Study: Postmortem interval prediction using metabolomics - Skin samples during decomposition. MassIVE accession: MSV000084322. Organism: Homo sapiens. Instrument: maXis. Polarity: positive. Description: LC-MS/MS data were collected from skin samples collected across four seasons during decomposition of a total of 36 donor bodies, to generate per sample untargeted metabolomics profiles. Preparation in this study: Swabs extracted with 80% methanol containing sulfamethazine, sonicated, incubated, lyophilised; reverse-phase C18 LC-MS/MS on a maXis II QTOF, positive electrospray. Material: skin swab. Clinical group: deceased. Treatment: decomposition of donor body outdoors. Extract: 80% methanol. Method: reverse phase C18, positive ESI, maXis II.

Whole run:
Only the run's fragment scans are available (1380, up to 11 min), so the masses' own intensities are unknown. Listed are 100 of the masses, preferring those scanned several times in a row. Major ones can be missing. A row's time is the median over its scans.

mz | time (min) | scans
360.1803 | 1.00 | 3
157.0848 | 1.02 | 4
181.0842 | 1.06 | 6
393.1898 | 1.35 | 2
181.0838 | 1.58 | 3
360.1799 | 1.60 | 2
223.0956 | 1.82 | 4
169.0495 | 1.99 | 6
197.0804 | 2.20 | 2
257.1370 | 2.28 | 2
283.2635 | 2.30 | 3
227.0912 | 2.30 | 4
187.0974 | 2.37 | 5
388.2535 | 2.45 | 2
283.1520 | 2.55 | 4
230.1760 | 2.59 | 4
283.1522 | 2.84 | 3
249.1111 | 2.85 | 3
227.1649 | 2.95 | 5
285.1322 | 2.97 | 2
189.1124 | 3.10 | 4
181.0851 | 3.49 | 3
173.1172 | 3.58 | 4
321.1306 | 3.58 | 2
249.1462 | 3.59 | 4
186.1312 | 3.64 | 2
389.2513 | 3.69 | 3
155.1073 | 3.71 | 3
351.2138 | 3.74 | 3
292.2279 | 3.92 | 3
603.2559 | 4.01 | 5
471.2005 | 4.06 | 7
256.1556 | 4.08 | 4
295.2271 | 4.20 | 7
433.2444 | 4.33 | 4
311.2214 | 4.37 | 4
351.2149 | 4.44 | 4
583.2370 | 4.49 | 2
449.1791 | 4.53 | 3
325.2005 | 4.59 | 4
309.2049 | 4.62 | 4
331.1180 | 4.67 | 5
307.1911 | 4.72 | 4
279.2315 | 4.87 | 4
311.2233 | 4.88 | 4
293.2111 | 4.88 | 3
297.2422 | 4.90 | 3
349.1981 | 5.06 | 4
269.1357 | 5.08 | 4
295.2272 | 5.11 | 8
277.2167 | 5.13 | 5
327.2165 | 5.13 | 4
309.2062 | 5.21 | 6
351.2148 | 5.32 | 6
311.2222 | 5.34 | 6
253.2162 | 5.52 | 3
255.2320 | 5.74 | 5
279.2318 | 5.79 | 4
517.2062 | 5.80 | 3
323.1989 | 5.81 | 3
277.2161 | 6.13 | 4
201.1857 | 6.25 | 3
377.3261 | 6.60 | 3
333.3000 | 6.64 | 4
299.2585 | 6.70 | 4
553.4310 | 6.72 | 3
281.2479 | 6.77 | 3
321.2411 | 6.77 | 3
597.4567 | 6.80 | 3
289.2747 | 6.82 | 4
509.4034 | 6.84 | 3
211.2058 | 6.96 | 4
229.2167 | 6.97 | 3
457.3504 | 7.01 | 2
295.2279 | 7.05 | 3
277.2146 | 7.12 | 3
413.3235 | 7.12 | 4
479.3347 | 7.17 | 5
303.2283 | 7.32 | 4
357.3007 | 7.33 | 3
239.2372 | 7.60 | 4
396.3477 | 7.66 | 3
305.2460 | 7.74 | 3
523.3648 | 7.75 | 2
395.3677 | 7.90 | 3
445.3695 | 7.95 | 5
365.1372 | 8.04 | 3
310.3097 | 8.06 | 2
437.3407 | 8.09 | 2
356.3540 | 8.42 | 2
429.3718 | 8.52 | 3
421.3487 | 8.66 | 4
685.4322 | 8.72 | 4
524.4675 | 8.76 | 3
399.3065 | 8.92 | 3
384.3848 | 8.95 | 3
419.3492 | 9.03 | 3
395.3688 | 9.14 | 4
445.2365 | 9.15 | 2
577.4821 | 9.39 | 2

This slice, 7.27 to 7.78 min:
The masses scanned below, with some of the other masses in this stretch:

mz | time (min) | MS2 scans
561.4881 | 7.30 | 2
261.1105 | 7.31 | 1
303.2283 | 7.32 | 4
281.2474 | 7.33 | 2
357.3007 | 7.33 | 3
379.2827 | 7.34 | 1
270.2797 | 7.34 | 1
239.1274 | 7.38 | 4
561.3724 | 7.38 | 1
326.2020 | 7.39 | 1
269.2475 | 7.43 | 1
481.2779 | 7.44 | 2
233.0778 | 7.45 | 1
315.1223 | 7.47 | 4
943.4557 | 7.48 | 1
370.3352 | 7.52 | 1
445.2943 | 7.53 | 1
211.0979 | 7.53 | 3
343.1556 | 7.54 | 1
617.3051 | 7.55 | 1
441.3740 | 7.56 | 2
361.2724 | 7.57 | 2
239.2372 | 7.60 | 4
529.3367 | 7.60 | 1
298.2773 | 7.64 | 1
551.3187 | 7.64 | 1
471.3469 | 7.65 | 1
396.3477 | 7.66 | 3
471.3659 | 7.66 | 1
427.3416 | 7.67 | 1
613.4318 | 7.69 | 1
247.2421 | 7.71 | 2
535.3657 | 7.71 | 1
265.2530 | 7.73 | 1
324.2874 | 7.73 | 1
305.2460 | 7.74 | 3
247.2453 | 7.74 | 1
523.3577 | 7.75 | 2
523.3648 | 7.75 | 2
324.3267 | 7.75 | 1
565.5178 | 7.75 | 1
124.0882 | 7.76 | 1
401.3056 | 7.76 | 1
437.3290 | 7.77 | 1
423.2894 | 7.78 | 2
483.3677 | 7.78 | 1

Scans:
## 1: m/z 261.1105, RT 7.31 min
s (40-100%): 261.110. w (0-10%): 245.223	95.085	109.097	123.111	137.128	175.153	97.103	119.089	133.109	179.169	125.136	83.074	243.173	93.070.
Tentative composition C13H18NaO4+. Another ion of the same compound would help confirm this.

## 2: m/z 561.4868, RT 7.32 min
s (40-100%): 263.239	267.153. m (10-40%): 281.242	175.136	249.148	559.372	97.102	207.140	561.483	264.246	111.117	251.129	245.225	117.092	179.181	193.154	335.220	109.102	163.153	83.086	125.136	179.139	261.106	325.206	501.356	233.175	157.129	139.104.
Tentative composition C36H65O4+.
Fragment ions:
  83.086 = C6H11+
  97.102 = C7H13+
  109.102 = C8H13+
  111.117 = C8H15+
  117.092 = C6H13O2+
  179.181 = C13H23+
  207.140 = C13H19O2+
  233.175 = C12H25O4+
  245.225 = C18H29+
  249.148 = C15H21O3+
  251.129 = C14H19O4+
  263.239 = C18H31O+
  335.220 = C20H31O4+
  561.483 = C36H65O4+ precursor

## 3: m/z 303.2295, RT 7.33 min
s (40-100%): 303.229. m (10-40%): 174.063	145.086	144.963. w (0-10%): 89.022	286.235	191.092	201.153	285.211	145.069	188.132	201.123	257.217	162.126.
The ion is C18H32NaO2+. Another ion of the same compound would help confirm this.

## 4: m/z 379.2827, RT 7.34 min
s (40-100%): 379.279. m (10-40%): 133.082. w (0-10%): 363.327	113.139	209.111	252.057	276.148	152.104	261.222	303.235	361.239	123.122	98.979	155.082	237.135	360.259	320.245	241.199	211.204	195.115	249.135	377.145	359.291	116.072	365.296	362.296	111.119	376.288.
The ion is C21H40NaO4+. Another ion of the same compound would help confirm this.

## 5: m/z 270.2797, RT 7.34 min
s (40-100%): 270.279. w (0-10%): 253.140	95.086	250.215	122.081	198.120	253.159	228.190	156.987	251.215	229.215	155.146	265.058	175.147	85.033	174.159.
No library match. No formula scored well.

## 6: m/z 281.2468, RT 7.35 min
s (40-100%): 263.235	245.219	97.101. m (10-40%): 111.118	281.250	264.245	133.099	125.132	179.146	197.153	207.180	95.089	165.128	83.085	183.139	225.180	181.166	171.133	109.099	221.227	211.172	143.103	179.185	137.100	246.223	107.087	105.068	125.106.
The ion is C18H33O2+.
Fragment ions:
  83.085 = C6H11+
  97.101 = C7H13+
  105.068 = C8H9+
  107.087 = C8H11+
  111.118 = C8H15+
  125.132 = C9H17+
  165.128 = C11H17O+
  183.139 = C11H19O2+ loss of C7H14
  197.153 = C12H21O2+ loss of C6H12
  221.227 = C16H29+ loss of C2H4O2
  263.235 = C18H31O+ loss of H2O
  281.250 = C18H33O2+ precursor

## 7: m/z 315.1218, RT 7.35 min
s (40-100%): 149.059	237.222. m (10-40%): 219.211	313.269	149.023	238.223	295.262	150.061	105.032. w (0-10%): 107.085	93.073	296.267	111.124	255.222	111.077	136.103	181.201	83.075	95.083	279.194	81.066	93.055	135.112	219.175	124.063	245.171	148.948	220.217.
[M+H]+ of C18H18O5, probably Diethylene glycol dibenzoate, O=C(OCCOCCOC(=O)c1ccccc1)c1ccccc1. Much of the strong signal is not assigned to this ion.

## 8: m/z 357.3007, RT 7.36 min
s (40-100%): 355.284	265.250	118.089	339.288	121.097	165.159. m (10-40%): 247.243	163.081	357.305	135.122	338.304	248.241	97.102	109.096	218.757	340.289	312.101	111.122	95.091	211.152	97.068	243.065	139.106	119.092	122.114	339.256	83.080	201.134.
Tentative composition C21H41O4+. Much of the strong signal is not assigned to this ion.

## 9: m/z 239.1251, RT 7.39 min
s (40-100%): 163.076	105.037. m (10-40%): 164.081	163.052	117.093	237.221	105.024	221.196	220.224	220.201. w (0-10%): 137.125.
The ion is C13H19O4+. This scan alone may not settle the call. Much of the strong signal is not assigned to this ion.

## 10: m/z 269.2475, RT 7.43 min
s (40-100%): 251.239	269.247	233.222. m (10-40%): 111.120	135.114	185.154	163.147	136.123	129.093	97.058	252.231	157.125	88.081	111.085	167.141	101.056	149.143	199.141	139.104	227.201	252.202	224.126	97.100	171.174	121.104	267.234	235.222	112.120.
A weak lead: FA 17:1, C17H32O2, [M+H]+. Much of the strong signal is not assigned to this ion.

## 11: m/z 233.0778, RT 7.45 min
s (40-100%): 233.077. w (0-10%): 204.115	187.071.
The ion is C11H14NaO4+. Another ion of the same compound would help confirm this.

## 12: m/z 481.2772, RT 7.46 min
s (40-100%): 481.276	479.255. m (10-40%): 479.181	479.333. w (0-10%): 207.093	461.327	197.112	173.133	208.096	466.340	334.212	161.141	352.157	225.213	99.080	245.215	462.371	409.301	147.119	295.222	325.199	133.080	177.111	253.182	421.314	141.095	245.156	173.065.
Tentative composition C24H42NaO8+. Another ion of the same compound would help confirm this.

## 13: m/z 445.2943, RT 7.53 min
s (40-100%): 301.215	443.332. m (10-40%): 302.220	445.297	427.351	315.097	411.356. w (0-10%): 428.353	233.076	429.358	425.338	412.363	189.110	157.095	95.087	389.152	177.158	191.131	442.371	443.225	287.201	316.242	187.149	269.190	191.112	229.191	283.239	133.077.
Tentative composition C27H41O5+.

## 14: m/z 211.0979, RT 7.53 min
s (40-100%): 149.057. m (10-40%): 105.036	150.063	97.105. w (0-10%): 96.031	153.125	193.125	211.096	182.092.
Tentative composition C11H15O4+. This scan alone may not settle the call. Much of the strong signal is not assigned to this ion.

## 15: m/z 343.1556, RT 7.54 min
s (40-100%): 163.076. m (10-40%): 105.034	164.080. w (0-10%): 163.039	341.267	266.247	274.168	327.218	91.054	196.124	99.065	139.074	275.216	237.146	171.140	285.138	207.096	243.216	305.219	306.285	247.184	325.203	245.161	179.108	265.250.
Tentatively Di(propylene glycol) dibenzoate, CC(COCC(C)OC(=O)c1ccccc1)OC(=O)c1ccccc1 (C20H22O5, [M+H]+). This scan alone may not settle the call.
Fragment ions:
  91.054 = C7H7+
  105.034 = C7H5O+
  139.074 = C8H11O2+
  163.039 = C9H7O3+
  163.076 = C10H11O2+
Possible structures for C20H22O5 [M+H]+ (probability):
  Di(propylene glycol) dibenzoate, CC(COCC(C)OC(=O)c1ccccc1)OC(=O)c1ccccc1, p=0.65
  3-(3-benzoyloxypropoxy)propyl benzoate, O=C(OCCCOCCCOC(=O)c1ccccc1)c1ccccc1, p=0.08
  2-(2-benzoyloxypropoxy)propyl benzoate, CC(COC(=O)c1ccccc1)OCC(C)OC(=O)c1ccccc1, p=0.07
  3-(2-benzoyloxypropoxy)propyl benzoate, CC(COCCCOC(=O)c1ccccc1)OC(=O)c1ccccc1, p=0.03
  something else, p=0.17

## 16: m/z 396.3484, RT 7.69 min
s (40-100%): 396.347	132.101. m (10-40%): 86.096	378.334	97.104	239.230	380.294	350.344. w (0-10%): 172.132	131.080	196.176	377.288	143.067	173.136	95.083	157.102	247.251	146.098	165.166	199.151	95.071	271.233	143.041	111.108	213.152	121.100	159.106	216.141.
Tentative composition C24H46NO3+. Class: Carboxylic acids and derivatives.
Fragment ions:
  86.096 = C5H12N+
  121.100 = C9H13+
  132.101 = C6H14NO2+
  146.098 = C10H12N+
  157.102 = C12H13+
  172.132 = C9H18NO2+
  350.344 = C23H44NO+ loss of CH2O2
  378.334 = C24H44NO2+ loss of H2O
  396.347 = C24H46NO3+ precursor
Possible structures for C24H47NO4 [M+H-H2O]+ (probability):
  CCCCCCCCCCCCCCCC(O)CC(=O)NC(CC(C)C)C(=O)O (in silico), p=0.13
  something else, p=0.87

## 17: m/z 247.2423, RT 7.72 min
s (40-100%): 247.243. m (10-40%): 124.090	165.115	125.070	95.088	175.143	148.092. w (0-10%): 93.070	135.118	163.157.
Tentative composition C18H31+. This scan alone may not settle the call.

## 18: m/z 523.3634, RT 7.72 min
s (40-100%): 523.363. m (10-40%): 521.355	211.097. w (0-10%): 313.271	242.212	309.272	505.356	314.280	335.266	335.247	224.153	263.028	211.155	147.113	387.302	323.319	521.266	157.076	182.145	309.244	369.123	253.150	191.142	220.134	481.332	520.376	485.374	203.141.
Tentative composition C28H52NaO7+. Another ion of the same compound would help confirm this.

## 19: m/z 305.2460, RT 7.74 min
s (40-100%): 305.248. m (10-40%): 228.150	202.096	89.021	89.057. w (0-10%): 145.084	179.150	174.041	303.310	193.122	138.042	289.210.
The ion is C18H34NaO2+. Another ion of the same compound would help confirm this.

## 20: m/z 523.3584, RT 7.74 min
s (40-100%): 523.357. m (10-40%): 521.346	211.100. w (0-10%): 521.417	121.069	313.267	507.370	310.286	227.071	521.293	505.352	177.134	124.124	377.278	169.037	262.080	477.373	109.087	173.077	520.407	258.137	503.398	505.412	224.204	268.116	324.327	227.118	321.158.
The ion is C28H52NaO7+. Another ion of the same compound would help confirm this.

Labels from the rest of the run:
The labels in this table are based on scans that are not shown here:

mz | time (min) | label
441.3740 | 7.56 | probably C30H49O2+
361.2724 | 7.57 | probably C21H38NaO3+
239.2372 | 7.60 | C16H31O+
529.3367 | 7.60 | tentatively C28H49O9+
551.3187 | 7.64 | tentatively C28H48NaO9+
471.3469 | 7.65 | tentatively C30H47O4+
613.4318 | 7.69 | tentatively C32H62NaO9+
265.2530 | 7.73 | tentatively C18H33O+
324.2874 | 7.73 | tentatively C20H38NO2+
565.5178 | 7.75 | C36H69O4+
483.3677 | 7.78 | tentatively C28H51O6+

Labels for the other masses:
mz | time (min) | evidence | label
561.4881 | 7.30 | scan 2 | tentatively C36H65O4+
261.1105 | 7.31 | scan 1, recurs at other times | tentatively C13H18NaO4+ (perhaps background, or a peak's tail)
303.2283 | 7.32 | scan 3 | probably C18H32NaO2+
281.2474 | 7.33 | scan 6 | C18H33O2+
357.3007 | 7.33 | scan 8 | tentatively C21H41O4+ (the spectrum may be mixed)
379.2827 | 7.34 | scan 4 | probably C21H40NaO4+
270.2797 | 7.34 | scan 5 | not assigned
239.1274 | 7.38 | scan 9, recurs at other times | probably C13H19O4+ (the spectrum may be mixed) (perhaps background, or a peak's tail)
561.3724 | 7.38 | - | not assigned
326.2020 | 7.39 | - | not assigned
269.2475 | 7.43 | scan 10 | tentatively FA 17:1, C17H32O2 [M+H]+ (the spectrum may be mixed)
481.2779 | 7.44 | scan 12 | tentatively C24H42NaO8+
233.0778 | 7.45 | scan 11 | probably C11H14NaO4+
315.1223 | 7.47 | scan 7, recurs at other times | likely Diethylene glycol dibenzoate, C18H18O5 [M+H]+ (the spectrum may be mixed), usually a lab contaminant (perhaps background, or a peak's tail)
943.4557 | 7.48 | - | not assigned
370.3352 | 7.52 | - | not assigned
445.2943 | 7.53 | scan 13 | tentatively C27H41O5+
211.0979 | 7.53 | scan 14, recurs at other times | tentatively C11H15O4+ (the spectrum may be mixed) (perhaps background, or a peak's tail)
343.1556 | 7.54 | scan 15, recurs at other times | tentatively Di(propylene glycol) dibenzoate, C20H22O5 [M+H]+, usually a lab contaminant (perhaps background, or a peak's tail)
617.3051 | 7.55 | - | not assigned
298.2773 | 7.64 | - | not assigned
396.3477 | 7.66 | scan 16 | tentatively C24H46NO3+
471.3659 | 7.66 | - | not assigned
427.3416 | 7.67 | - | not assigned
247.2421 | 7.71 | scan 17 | tentatively C18H31+
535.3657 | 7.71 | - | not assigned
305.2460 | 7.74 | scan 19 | probably C18H34NaO2+
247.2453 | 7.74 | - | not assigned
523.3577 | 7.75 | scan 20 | probably C28H52NaO7+
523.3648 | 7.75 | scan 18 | tentatively C28H52NaO7+
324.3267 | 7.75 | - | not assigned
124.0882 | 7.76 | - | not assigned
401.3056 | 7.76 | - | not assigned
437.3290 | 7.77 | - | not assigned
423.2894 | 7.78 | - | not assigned